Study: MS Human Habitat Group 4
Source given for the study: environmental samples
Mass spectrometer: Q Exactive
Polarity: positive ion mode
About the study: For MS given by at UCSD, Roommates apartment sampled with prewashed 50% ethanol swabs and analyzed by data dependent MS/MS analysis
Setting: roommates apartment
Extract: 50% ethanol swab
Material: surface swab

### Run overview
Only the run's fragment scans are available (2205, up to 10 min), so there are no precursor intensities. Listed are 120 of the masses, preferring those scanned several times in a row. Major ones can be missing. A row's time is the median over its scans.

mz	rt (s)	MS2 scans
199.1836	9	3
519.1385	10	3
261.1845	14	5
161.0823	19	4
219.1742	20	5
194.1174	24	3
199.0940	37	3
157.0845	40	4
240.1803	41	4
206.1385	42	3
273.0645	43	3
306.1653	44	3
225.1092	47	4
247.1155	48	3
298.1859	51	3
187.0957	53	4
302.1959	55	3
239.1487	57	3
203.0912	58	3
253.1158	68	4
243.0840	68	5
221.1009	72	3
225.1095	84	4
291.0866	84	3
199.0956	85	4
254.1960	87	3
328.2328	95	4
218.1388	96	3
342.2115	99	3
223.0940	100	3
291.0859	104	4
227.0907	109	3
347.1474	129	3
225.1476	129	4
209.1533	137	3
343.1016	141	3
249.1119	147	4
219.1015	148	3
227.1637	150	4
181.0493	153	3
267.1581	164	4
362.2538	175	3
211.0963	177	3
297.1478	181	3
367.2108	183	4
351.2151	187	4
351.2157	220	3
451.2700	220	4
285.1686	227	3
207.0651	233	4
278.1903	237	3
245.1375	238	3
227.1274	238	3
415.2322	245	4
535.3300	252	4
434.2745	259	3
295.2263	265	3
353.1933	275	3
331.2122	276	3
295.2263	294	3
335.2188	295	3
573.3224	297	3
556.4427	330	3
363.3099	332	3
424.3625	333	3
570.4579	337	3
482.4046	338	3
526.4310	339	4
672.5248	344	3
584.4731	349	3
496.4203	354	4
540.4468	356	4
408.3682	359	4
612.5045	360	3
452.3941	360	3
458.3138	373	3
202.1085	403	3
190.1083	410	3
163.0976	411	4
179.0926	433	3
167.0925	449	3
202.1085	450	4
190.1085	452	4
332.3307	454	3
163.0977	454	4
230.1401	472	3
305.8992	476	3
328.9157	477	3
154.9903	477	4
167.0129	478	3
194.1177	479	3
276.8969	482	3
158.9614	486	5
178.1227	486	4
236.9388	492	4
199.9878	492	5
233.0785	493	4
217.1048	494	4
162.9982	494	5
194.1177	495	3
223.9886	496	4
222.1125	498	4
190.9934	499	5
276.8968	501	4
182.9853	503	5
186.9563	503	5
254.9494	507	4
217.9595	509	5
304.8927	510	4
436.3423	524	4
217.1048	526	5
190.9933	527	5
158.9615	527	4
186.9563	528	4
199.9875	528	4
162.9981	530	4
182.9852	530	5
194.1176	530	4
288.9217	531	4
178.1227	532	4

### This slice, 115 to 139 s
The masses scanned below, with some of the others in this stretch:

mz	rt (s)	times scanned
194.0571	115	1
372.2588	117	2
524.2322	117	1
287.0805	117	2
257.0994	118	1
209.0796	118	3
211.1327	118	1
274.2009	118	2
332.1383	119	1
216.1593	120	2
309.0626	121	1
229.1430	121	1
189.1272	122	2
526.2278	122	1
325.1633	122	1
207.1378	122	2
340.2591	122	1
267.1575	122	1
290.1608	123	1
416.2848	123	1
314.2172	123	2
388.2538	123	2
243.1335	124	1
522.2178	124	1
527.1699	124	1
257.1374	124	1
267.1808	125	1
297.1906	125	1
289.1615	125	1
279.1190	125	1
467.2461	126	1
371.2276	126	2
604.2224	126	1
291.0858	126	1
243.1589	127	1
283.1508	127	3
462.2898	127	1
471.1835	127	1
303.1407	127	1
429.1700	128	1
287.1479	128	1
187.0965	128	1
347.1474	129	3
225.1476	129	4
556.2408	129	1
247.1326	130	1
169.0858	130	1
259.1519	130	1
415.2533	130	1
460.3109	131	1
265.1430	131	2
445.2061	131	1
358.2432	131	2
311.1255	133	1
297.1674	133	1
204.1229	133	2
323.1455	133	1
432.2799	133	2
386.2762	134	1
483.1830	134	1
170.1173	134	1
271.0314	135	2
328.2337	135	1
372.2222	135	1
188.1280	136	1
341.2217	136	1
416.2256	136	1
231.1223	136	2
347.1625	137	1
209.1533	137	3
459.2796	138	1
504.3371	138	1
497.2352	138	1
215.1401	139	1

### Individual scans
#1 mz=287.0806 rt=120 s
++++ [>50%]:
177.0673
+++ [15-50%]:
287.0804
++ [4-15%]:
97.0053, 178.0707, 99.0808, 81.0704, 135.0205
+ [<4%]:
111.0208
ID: [M+H]+ of C9H20O6P2, probably CCC1(COP(C)(=O)OC)COP(C)(=O)OC1. Likely class: Organooxygen compounds.
Peak formulas, by exact mass: 287.0804 C9H21O6P2+ (precursor); 177.0673 C7H14O3P+; 135.0205 C4H8O3P+; 99.0808 C6H11O+; 97.0053 CH6O3P+; 81.0704 C6H9+
Candidates for C9H20O6P2 [M+H]+, with the chance of each: CCC1(COP(C)(=O)OC)COP(C)(=O)OC1, p=0.78; none of these, p=0.22

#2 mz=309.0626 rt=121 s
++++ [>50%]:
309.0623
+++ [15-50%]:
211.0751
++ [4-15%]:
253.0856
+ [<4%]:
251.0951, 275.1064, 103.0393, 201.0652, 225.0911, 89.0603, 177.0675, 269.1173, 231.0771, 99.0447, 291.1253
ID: Elutes with scan 1, and together they fit one molecule, C9H20O6P2, as [M+H]+ there and [M+Na]+ here. The ion is then C9H20NaO6P2+.

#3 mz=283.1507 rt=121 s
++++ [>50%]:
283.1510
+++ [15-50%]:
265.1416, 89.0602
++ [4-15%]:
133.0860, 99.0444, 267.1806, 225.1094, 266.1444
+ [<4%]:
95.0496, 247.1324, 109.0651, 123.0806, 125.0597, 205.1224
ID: Ion C13H24NaO5+, likely [M+Na]+ of C13H24O5; structure open. This scan alone may not settle the call.
Peak formulas, by exact mass: 283.1510 C13H24NaO5+ (precursor); 265.1416 C13H22NaO4+ (H2O lost); 225.1094 C10H18NaO4+ (C3H6O lost); 205.1224 C13H17O2+; 125.0597 C7H9O2+; 123.0806 C8H11O+; 109.0651 C7H9O+; 99.0444 C5H7O2+; 95.0496 C6H7O+; 89.0602 C4H9O2+

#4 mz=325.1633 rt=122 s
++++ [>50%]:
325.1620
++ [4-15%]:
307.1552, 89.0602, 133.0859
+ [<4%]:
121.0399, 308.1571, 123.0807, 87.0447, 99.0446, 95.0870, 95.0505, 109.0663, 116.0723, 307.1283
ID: Tentative composition C15H26NaO6+.

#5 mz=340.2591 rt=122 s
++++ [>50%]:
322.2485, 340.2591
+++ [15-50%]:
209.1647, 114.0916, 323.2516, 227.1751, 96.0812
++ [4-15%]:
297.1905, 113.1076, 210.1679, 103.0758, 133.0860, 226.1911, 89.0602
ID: [M+H]+ of C18H33N3O3; best candidate, uncertain: O=C1CCCCCNC(=O)CCCCCNC(=O)CCCCCN1.
Peak formulas, by exact mass: 340.2591 C18H34N3O3+ (precursor); 322.2485 C18H32N3O2+ (H2O lost); 227.1751 C12H23N2O2+; 226.1911 C12H24N3O+; 209.1647 C12H21N2O+; 114.0916 C6H12NO+; 113.1076 C6H13N2+; 103.0758 C5H11O2+; 96.0812 C6H10N+
Candidates, with the chance of each: O=C1CCCCCNC(=O)CCCCCNC(=O)CCCCCN1 as [M+H]+, p=0.51; 6-[6-(6-aminohexanoylamino)hexanoylamino]hexanoic acid, NCCCCCC(=O)NCCCCCC(=O)NCCCCCC(=O)O as [M+H-H2O]+, p=0.04; none of these, p=0.45

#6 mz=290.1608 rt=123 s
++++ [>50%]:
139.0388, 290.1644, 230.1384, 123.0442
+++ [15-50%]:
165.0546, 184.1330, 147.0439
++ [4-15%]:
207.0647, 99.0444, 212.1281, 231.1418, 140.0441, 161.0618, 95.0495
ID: Small ions: 99.0444 C5H7O2+, 95.0495 C6H7O+.

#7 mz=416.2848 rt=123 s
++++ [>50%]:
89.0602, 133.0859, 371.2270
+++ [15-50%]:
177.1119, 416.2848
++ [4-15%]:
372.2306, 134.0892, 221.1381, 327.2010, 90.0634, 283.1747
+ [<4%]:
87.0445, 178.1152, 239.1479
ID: Ion C18H42NO9+, likely [M+NH4]+ of C18H38O9; structure open. Likely class: Organooxygen compounds.
Peak formulas, by exact mass: 416.2848 C18H42NO9+ (precursor); 371.2270 C16H35O9+ (C2H7N lost); 327.2010 C14H31O8+ (C4H11NO lost); 283.1747 C12H27O7+; 221.1381 C10H21O5+; 177.1119 C8H17O4+; 89.0602 C4H9O2+
Candidates for C18H38O9 [M+NH4]+, with the chance of each: 3,6,9,12,15,18,21,24-octaoxahexacosan-1-ol, CCOCCOCCOCCOCCOCCOCCOCCOCCO, p=0.41; none of these, p=0.59

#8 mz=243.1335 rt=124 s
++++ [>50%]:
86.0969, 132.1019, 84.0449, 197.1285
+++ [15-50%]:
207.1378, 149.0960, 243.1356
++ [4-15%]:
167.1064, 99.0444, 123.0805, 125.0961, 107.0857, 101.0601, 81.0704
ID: Ion C11H19N2O4+, likely [M+H]+ of C11H18N2O4; structure open. Likely class: Carboxylic acids and derivatives.
Peak formulas, by exact mass: 243.1356 C11H19N2O4+ (precursor); 197.1285 C10H17N2O2+ (CH2O2 lost); 167.1064 C10H15O2+ (CH4N2O2 lost); 149.0960 C10H13O+ (CH6N2O3 lost); 132.1019 C6H14NO2+; 123.0805 C8H11O+; 107.0857 C8H11+; 101.0601 C5H9O2+; 99.0444 C5H7O2+; 86.0969 C5H12N+; 84.0449 C4H6NO+; 81.0704 C6H9+
Candidates for C11H18N2O4 [M+H]+, with the chance of each: Pyroglutamylleucine, CC(C)CC(NC(=O)C1CCC(=O)N1)C(=O)O, p=0.13; CC(C)CC1NC(=O)C(CCC(=O)O)NC1=O, p=0.03; none of these, p=0.84

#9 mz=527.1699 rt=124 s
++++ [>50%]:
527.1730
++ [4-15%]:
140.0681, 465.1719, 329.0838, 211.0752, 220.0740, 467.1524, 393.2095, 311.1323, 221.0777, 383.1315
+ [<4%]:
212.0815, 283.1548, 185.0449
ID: Tentative composition C22H32NaO13+. This scan alone may not settle the call.
Peak formulas, by exact mass: 527.1730 C22H32NaO13+ (precursor); 467.1524 C20H28NaO11+ (C2H4O2 lost); 465.1719 C21H30NaO10+ (CH2O3 lost); 383.1315 C16H24NaO9+; 329.0838 C12H18NaO9+; 283.1548 C15H23O5+; 221.0777 C10H14NaO4+; 220.0740 C12H12O4+•; 211.0752 C14H11O2+; 185.0449 C8H9O5+

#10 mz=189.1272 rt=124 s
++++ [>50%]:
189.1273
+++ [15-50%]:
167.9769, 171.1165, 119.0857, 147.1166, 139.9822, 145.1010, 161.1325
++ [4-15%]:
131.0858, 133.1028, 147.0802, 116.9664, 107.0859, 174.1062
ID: The ion is C13H17O+.

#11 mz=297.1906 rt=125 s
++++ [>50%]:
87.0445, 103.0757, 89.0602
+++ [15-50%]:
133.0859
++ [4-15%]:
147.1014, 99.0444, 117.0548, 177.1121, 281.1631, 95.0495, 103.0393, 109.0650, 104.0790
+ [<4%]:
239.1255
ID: [M+H]+ of C13H28O7; best candidate, uncertain: hexaethylene glycol monomethyl ether, COCCOCCOCCOCCOCCOCCO.
Peak formulas, by exact mass: 177.1121 C8H17O4+; 147.1014 C7H15O3+; 117.0548 C5H9O3+; 109.0650 C7H9O+; 103.0757 C5H11O2+; 103.0393 C4H7O3+; 99.0444 C5H7O2+; 95.0495 C6H7O+; 89.0602 C4H9O2+; 87.0445 C4H7O2+
Candidates for C13H28O7 [M+H]+, with the chance of each: hexaethylene glycol monomethyl ether, COCCOCCOCCOCCOCCOCCO, p=0.60; none of these, p=0.40

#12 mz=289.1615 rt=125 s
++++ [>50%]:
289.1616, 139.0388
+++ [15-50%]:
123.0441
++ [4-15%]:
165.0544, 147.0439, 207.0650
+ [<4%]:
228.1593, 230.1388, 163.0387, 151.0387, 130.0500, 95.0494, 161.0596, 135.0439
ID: Tentative composition C12H26NaO6+. Another ion of the same compound would help confirm this.

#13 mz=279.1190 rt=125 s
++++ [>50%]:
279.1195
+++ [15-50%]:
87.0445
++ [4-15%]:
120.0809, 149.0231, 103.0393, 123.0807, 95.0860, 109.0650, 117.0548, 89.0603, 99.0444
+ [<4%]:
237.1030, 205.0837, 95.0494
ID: Formula candidates: C10H19N2O7+ 0.11. Small ions: 123.0807 C8H11O+, 117.0548 C5H9O3+, 109.0650 C7H9O+, 103.0393 C4H7O3+, 99.0444 C5H7O2+, 95.0860 C7H11+, 95.0494 C6H7O+, 89.0603 C4H9O2+, 87.0445 C4H7O2+.

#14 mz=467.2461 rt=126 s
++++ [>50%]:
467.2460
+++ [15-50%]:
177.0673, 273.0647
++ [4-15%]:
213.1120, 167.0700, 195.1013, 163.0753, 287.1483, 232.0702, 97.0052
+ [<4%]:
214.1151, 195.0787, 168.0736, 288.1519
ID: Ion C19H40NaO11+, likely [M+Na]+ of C19H40O11; structure open. Another ion of the same compound would help confirm this.
Peak formulas, by exact mass: 467.2460 C19H40NaO11+ (precursor); 287.1483 C12H24NaO6+; 213.1120 C11H17O4+; 195.1013 C11H15O3+; 167.0700 C9H11O3+; 163.0753 C10H11O2+

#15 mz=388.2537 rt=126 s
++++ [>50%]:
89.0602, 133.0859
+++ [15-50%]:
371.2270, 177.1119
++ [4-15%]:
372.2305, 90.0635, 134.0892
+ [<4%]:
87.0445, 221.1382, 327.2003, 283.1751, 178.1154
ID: Octaethylene glycol, OCCOCCOCCOCCOCCOCCOCCOCCO; C16H34O9, [M+NH4]+. No standard was run. Likely class: Organooxygen compounds.
Peak formulas, by exact mass: 371.2270 C16H35O9+ (NH3 lost); 177.1119 C8H17O4+; 89.0602 C4H9O2+
Candidates for C16H34O9 [M+NH4]+, with the chance of each: Octaethylene glycol, OCCOCCOCCOCCOCCOCCOCCOCCO, p=0.91; none of these, p=0.09

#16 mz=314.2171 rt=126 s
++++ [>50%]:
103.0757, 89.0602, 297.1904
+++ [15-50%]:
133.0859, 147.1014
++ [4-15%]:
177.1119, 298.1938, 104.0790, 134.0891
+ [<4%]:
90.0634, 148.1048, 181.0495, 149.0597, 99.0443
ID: Comes out with scan 11, and together they fit one molecule, C13H28O7, as [M+H]+ there and [M+NH4]+ here. [M+NH4]+ of C13H28O7, probably hexaethylene glycol monomethyl ether, COCCOCCOCCOCCOCCOCCO.
Peak formulas, by exact mass: 297.1904 C13H29O7+ (NH3 lost); 147.1014 C7H15O3+; 103.0757 C5H11O2+; 89.0602 C4H9O2+
Candidates for C13H28O7 [M+NH4]+, with the chance of each: hexaethylene glycol monomethyl ether, COCCOCCOCCOCCOCCOCCO, p=0.79; none of these, p=0.21

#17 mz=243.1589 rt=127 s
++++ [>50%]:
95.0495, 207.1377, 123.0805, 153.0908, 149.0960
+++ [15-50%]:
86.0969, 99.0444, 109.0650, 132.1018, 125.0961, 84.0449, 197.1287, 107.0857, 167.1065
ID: Losses from the precursor: 2 H2O to 207.1377. Small ions: 123.0805 C8H11O+, 109.0650 C7H9O+, 107.0857 C8H11+, 99.0444 C5H7O2+, 95.0495 C6H7O+, 86.0969 C5H12N+. Commonly read as 86.0969 (leucine or isoleucine immonium), though other structures fit.

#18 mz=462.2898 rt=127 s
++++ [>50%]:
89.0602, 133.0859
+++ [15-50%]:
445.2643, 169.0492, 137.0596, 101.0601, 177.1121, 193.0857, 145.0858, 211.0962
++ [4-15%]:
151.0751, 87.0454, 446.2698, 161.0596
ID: Comes out with scan 14, and together they fit one molecule, C19H40O11, as [M+Na]+ there and [M+NH4]+ here. That would make the ion C19H44NO11+.
Peak formulas, by exact mass: 445.2643 C19H41O11+ (NH3 lost); 211.0962 C11H15O4+; 193.0857 C11H13O3+; 177.1121 C8H17O4+; 169.0492 C8H9O4+; 161.0596 C10H9O2+; 151.0751 C9H11O2+; 145.0858 C7H13O3+; 137.0596 C8H9O2+; 101.0601 C5H9O2+; 89.0602 C4H9O2+

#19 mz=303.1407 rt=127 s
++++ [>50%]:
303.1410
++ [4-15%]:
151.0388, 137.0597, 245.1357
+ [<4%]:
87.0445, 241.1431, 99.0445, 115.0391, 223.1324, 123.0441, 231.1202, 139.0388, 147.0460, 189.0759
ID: Small ions: 123.0441 C7H7O2+, 99.0445 C5H7O2+, 87.0445 C4H7O2+.

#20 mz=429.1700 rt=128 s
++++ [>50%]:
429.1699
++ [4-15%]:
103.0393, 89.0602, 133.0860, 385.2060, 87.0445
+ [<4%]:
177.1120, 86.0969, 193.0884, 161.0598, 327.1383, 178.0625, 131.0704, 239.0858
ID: Small ions: 131.0704 C6H11O3+, 103.0393 C4H7O3+, 89.0602 C4H9O2+, 87.0445 C4H7O2+, 86.0969 C5H12N+. Commonly read as 89.0602 (polyethylene glycol unit), 86.0969 (leucine or isoleucine immonium), though other structures fit.

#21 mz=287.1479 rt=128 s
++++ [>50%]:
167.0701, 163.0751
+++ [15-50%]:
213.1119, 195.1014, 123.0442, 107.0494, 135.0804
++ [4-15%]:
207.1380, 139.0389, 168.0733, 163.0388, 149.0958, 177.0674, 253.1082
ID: Ion C14H23O6+, likely [M+H]+ of C14H22O6; structure open.
Peak formulas, by exact mass: 253.1082 C13H17O5+; 213.1119 C11H17O4+ (C3H6O2 lost); 207.1380 C13H19O2+ (CH4O4 lost); 195.1014 C11H15O3+ (C3H8O3 lost); 167.0701 C9H11O3+; 149.0958 C10H13O+; 139.0389 C7H7O3+; 135.0804 C9H11O+; 123.0442 C7H7O2+; 107.0494 C7H7O+
Candidates for C14H22O6 [M+H]+, with the chance of each: COc1cc(CCCO)cc(OC)c1OC(CO)CO, p=0.14; none of these, p=0.86

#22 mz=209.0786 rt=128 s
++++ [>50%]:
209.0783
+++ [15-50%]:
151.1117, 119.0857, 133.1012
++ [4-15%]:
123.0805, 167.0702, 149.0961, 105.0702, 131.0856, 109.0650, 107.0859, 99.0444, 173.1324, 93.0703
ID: Small ions: 123.0805 C8H11O+, 109.0650 C7H9O+, 107.0859 C8H11+, 99.0444 C5H7O2+, 93.0703 C7H9+.

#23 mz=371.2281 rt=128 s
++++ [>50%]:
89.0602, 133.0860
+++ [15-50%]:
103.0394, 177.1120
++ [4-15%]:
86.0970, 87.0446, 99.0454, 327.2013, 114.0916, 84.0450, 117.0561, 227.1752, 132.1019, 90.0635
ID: Appears at about the same time as scan 15, and the two masses fit one molecule, C16H34O9, as [M+NH4]+ there and [M+H]+ here. Going by this scan only: Formula candidates: C17H31N4O5+ 0.09. Small ions: 114.0916 C6H12NO+, 103.0394 C4H7O3+, 89.0602 C4H9O2+, 87.0446 C4H7O2+, 86.0970 C5H12N+, 84.0450 C4H6NO+. Commonly read as 89.0602 (polyethylene glycol unit), though other structures fit.

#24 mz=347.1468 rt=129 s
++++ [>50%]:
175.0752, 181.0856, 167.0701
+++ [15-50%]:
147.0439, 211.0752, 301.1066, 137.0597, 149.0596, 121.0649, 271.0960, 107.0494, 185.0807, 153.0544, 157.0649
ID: Ion C19H23O6+, likely [M+H]+ of C19H22O6; structure open.
Peak formulas, by exact mass: 301.1066 C17H17O5+ (C2H6O lost); 271.0960 C16H15O4+ (C3H8O2 lost); 211.0752 C14H11O2+; 185.0807 C9H13O4+; 181.0856 C10H13O3+; 175.0752 C11H11O2+; 167.0701 C9H11O3+; 157.0649 C11H9O+; 153.0544 C8H9O3+; 149.0596 C9H9O2+; 147.0439 C9H7O2+; 137.0597 C8H9O2+; 121.0649 C8H9O+; 107.0494 C7H7O+

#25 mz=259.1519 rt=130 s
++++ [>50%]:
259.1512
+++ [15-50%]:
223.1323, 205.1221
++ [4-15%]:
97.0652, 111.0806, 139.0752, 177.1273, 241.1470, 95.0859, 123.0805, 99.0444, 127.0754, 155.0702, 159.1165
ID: Losses from the precursor: 2 H2O to 223.1323, 3 H2O to 205.1221. Small ions: 159.1165 C12H15+, 95.0859 C7H11+.

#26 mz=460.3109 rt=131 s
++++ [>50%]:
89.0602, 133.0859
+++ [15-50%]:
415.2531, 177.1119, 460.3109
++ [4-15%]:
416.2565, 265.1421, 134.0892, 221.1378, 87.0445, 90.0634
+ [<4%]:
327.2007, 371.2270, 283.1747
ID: [M+NH4]+ of C20H42O10; best candidate, uncertain: PEG-10EO, CCOCCOCCOCCOCCOCCOCCOCCOCCOCCO. Likely class: Organooxygen compounds.
Peak formulas, by exact mass: 460.3109 C20H46NO10+ (precursor); 415.2531 C18H39O10+ (C2H7N lost); 221.1378 C10H21O5+; 177.1119 C8H17O4+; 89.0602 C4H9O2+; 87.0445 C4H7O2+
Candidates for C20H42O10 [M+NH4]+, with the chance of each: PEG-10EO, CCOCCOCCOCCOCCOCCOCCOCCOCCOCCO, p=0.55; none of these, p=0.45

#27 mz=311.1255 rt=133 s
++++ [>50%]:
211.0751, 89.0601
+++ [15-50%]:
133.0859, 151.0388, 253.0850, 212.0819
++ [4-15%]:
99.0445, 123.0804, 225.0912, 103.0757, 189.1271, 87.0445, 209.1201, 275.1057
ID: Formula candidates: C17H20NaO4+ 0.10. Small ions: 103.0757 C5H11O2+, 99.0445 C5H7O2+, 89.0601 C4H9O2+, 87.0445 C4H7O2+. Commonly read as 89.0601 (polyethylene glycol unit), though other structures fit.

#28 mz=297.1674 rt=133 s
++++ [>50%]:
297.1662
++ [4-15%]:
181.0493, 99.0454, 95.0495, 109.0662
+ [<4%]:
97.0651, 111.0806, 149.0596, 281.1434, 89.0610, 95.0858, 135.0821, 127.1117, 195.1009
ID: Small ions: 111.0806 C7H11O+, 97.0651 C6H9O+, 95.0858 C7H11+, 95.0495 C6H7O+.

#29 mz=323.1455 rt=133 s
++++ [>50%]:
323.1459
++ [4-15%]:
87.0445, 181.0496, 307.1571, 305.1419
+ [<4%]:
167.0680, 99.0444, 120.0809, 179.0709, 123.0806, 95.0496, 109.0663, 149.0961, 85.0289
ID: Small ions: 123.0806 C8H11O+, 120.0809 C8H10N+, 99.0444 C5H7O2+, 95.0496 C6H7O+, 87.0445 C4H7O2+, 85.0289 C4H5O2+. Commonly read as 120.0809 (phenylalanine immonium), though other structures fit.

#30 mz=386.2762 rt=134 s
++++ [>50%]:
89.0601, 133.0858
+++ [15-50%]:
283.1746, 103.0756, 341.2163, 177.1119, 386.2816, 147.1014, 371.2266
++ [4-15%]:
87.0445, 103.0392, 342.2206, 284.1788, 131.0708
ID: Tentative composition C17H40NO8+.
Peak formulas, by exact mass: 341.2163 C15H33O8+ (C2H7N lost); 283.1746 C12H27O7+; 177.1119 C8H17O4+; 147.1014 C7H15O3+; 131.0708 C6H11O3+; 103.0756 C5H11O2+; 103.0392 C4H7O3+; 89.0601 C4H9O2+; 87.0445 C4H7O2+

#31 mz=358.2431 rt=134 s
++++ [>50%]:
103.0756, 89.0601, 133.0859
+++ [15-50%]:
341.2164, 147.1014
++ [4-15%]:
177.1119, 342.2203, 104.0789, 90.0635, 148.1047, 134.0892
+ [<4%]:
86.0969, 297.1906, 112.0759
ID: [M+NH4]+ of C15H32O8, probably COCCOCCOCCOCCOCCOCCOCCO. Likely class: Organooxygen compounds.
Peak formulas, by exact mass: 341.2164 C15H33O8+ (NH3 lost); 177.1119 C8H17O4+; 147.1014 C7H15O3+; 103.0756 C5H11O2+; 89.0601 C4H9O2+
Candidates for C15H32O8 [M+NH4]+, with the chance of each: COCCOCCOCCOCCOCCOCCOCCO, p=0.76; none of these, p=0.24

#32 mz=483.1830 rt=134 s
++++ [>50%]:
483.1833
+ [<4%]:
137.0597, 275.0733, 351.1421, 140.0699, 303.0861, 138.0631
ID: Ion C21H32NaO11+, likely [M+Na]+ of C21H32O11; structure open. This scan alone may not settle the call.
Peak formulas, by exact mass: 483.1833 C21H32NaO11+ (precursor); 351.1421 C16H24NaO7+; 275.0733 C9H16NaO8+; 137.0597 C8H9O2+

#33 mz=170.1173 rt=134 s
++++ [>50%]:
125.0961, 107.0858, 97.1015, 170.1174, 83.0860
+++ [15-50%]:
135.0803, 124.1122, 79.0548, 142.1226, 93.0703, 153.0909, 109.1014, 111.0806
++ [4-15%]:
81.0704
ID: The ion is C9H16NO2+.
Peak formulas, by exact mass: 170.1174 C9H16NO2+ (precursor); 153.0909 C9H13O2+ (NH3 lost); 142.1226 C8H16NO+ (CO lost); 135.0803 C9H11O+ (H2O + NH3 lost); 124.1122 C8H14N+ (CH2O2 lost); 111.0806 C7H11O+ (C2H5NO lost); 109.1014 C8H13+ (CH3NO2 lost); 107.0858 C8H11+ (CH5NO2 lost); 97.1015 C7H13+ (C2H3NO2 lost); 93.0703 C7H9+ (C2H7NO2 lost); 83.0860 C6H11+ (C3H5NO2 lost); 81.0704 C6H9+ (C3H7NO2 lost); 79.0548 C6H7+ (C3H9NO2 lost)

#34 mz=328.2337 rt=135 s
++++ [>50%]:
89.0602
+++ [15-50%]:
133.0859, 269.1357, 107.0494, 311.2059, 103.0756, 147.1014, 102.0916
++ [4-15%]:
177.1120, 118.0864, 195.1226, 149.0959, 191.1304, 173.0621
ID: Ion C14H34NO7+, likely [M+NH4]+ of C14H30O7; structure open.
Peak formulas, by exact mass: 311.2059 C14H31O7+ (NH3 lost); 195.1226 C8H19O5+; 177.1120 C8H17O4+; 149.0959 C10H13O+; 147.1014 C7H15O3+; 107.0494 C7H7O+; 103.0756 C5H11O2+; 89.0602 C4H9O2+
Candidates for C14H30O7 [M+NH4]+, with the chance of each: OCCCOCCOCCOCCOCCOCCCO, p=0.10; OCCCOCCCOCCOCCOCCOCCO (in silico), p=0.05; CC(O)COC(C)COCCOCCOCCOCCO (in silico), p=0.04; none of these, p=0.81

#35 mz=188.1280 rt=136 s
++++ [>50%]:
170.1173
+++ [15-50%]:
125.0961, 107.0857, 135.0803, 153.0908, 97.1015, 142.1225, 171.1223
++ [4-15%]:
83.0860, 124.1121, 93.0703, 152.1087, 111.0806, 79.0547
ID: [M+H]+ of C9H17NO3; best candidate, uncertain: 9-amino-9-oxononanoic acid, NC(=O)CCCCCCCC(=O)O.
Peak formulas, by exact mass: 170.1173 C9H16NO2+ (H2O lost); 153.0908 C9H13O2+ (H2O + NH3 lost); 142.1225 C8H16NO+ (CH2O2 lost); 135.0803 C9H11O+ (2 H2O + NH3 lost); 124.1121 C8H14N+ (CH2O2 + H2O lost); 111.0806 C7H11O+ (C2H7NO2 lost); 107.0857 C8H11+; 97.1015 C7H13+ (C2H5NO3 lost); 93.0703 C7H9+; 83.0860 C6H11+; 79.0547 C6H7+
Candidates for C9H17NO3 [M+H]+, with the chance of each: 9-amino-9-oxononanoic acid, NC(=O)CCCCCCCC(=O)O, p=0.52; 8-amino-7-oxononanoic acid, CC(N)C(=O)CCCCCC(=O)O, p=0.07; 8-amino-2-methyl-8-oxooctanoic acid, CC(CCCCCC(N)=O)C(=O)O, p=0.05; none of these, p=0.36

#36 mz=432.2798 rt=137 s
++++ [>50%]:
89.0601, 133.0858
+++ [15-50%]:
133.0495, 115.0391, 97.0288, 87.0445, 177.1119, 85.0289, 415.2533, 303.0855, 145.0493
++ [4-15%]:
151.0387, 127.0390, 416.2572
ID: [M+NH4]+ of C18H38O10; best candidate, uncertain: Nonaethylene glycol, OCCOCCOCCOCCOCCOCCOCCOCCOCCO. Likely class: Organooxygen compounds.
Peak formulas, by exact mass: 415.2533 C18H39O10+ (NH3 lost); 177.1119 C8H17O4+; 151.0387 C8H7O3+; 145.0493 C6H9O4+; 133.0495 C5H9O4+; 127.0390 C6H7O3+; 115.0391 C5H7O3+; 97.0288 C5H5O2+; 89.0601 C4H9O2+; 87.0445 C4H7O2+; 85.0289 C4H5O2+
Candidates for C18H38O10 [M+NH4]+, with the chance of each: Nonaethylene glycol, OCCOCCOCCOCCOCCOCCOCCOCCOCCO, p=0.69; none of these, p=0.31

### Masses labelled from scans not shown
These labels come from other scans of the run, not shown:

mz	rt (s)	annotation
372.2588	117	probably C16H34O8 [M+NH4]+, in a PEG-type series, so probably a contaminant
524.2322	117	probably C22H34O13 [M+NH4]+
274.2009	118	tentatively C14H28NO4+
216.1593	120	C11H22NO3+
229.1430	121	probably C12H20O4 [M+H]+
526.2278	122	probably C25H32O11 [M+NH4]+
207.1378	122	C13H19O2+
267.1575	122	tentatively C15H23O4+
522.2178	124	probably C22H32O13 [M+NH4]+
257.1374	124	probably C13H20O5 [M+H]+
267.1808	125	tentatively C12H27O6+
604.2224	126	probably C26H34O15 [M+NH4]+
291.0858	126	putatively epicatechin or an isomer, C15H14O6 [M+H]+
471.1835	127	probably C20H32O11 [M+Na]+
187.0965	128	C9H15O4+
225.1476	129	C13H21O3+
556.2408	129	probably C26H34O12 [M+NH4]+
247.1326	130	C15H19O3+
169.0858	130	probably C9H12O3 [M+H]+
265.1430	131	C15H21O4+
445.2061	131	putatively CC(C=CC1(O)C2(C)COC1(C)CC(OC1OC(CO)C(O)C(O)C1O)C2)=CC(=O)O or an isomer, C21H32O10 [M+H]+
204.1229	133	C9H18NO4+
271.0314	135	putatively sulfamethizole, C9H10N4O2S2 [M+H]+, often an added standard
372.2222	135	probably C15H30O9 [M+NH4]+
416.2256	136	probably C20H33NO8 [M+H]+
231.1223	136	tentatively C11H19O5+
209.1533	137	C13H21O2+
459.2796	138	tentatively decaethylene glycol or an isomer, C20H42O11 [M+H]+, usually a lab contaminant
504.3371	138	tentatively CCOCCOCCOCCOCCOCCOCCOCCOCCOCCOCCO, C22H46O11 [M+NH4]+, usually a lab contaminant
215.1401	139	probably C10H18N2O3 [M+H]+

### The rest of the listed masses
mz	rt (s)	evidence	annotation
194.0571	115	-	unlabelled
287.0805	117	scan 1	likely CCC1(COP(C)(=O)OC)COP(C)(=O)OC1, C9H20O6P2 [M+H]+, usually a lab contaminant
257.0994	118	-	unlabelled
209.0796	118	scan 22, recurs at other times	unlabelled (perhaps background, or a peak's tail)
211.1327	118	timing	probably [M+H-H2O]+ of the molecule that gives 229.1430 (C12H20O4)
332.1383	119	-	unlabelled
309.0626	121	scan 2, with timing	probably [M+Na]+ of the molecule that gives 287.0805 (likely CCC1(COP(C)(=O)OC)COP(C)(=O)OC1), usually a lab contaminant
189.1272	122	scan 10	probably C13H17O+
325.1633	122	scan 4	tentatively C15H26NaO6+
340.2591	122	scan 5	tentatively O=C1CCCCCNC(=O)CCCCCNC(=O)CCCCCN1, C18H33N3O3 [M+H]+, usually a lab contaminant
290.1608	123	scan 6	unlabelled
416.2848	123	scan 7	probably C18H38O9 [M+NH4]+, in a PEG-type series, so probably a contaminant
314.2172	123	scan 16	likely hexaethylene glycol monomethyl ether, C13H28O7 [M+NH4]+, usually a lab contaminant
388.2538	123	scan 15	Octaethylene glycol, C16H34O9 [M+NH4]+, usually a lab contaminant
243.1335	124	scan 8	probably C11H18N2O4 [M+H]+
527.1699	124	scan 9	tentatively C22H32NaO13+
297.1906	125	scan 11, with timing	probably [M+H]+ of the molecule that gives 314.2172 (likely hexaethylene glycol monomethyl ether), usually a lab contaminant
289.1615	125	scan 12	tentatively C12H26NaO6+
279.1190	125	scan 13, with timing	probably [M+Na]+ of the molecule that gives 257.1374 (C13H20O5)
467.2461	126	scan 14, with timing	probably [M+Na]+ of the molecule that gives 462.2898 (C19H40O11)
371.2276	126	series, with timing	probably [M+H]+ of the molecule that gives 388.2538 (Octaethylene glycol), usually a lab contaminant
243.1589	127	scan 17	unlabelled
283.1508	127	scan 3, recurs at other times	probably C13H24O5 [M+Na]+ (perhaps background, or a peak's tail)
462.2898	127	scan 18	probably C19H40O11 [M+NH4]+
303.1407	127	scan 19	unlabelled
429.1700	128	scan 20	unlabelled
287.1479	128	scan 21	probably C14H22O6 [M+H]+
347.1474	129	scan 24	probably C19H22O6 [M+H]+
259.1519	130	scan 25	unlabelled
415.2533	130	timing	probably [M+H]+ of the molecule that gives 432.2799 (tentatively Nonaethylene glycol), usually a lab contaminant
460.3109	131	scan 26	tentatively PEG-10EO, C20H42O10 [M+NH4]+, usually a lab contaminant
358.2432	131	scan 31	likely COCCOCCOCCOCCOCCOCCOCCO, C15H32O8 [M+NH4]+, usually a lab contaminant
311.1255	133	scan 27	unlabelled
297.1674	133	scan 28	unlabelled
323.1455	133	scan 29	unlabelled
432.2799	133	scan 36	tentatively Nonaethylene glycol, C18H38O10 [M+NH4]+, usually a lab contaminant
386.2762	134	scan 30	tentatively C17H40NO8+
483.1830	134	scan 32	probably C21H32O11 [M+Na]+
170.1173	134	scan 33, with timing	probably [M+H-H2O]+ of the molecule that gives 188.1280 (tentatively 9-amino-9-oxononanoic acid)
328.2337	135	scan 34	probably C14H30O7 [M+NH4]+, in a PEG-type series, so probably a contaminant
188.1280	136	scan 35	tentatively 9-amino-9-oxononanoic acid, C9H17NO3 [M+H]+
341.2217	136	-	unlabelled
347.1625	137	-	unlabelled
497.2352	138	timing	probably [M+K]+ of the molecule that gives 459.2796 (tentatively decaethylene glycol or an isomer), usually a lab contaminant

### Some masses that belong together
- At 117 s, 2 masses probably come from one molecule, likely CCC1(COP(C)(=O)OC)COP(C)(=O)OC1 (C9H20O6P2), usually a lab contaminant: 287.0805 [M+H]+ and 309.0626 [M+Na]+.
- At 121 s, 2 masses probably come from one molecule, C12H20O4: 229.1430 [M+H]+ and 211.1327 [M+H-H2O]+.
- At 123 s, 2 masses probably come from one molecule, likely hexaethylene glycol monomethyl ether (C13H28O7), usually a lab contaminant: 314.2172 [M+NH4]+ and 297.1906 [M+H]+.
- At 123 s, 2 masses probably come from one molecule, Octaethylene glycol (C16H34O9), usually a lab contaminant: 388.2538 [M+NH4]+ and 371.2276 [M+H]+.
- At 124 s, 2 masses probably come from one molecule, C13H20O5: 257.1374 [M+H]+ and 279.1190 [M+Na]+.
- At 127 s, 2 masses probably come from one molecule, C19H40O11: 462.2898 [M+NH4]+ and 467.2461 [M+Na]+.
- At 133 s, 2 masses probably come from one molecule, tentatively Nonaethylene glycol (C18H38O10), usually a lab contaminant: 432.2799 [M+NH4]+ and 415.2533 [M+H]+.
- At 136 s, 2 masses probably come from one molecule, tentatively 9-amino-9-oxononanoic acid (C9H17NO3): 188.1280 [M+H]+ and 170.1173 [M+H-H2O]+.
- At 138 s, 2 masses probably come from one molecule, tentatively decaethylene glycol or an isomer (C20H42O11), usually a lab contaminant: 459.2796 [M+H]+ and 497.2352 [M+K]+.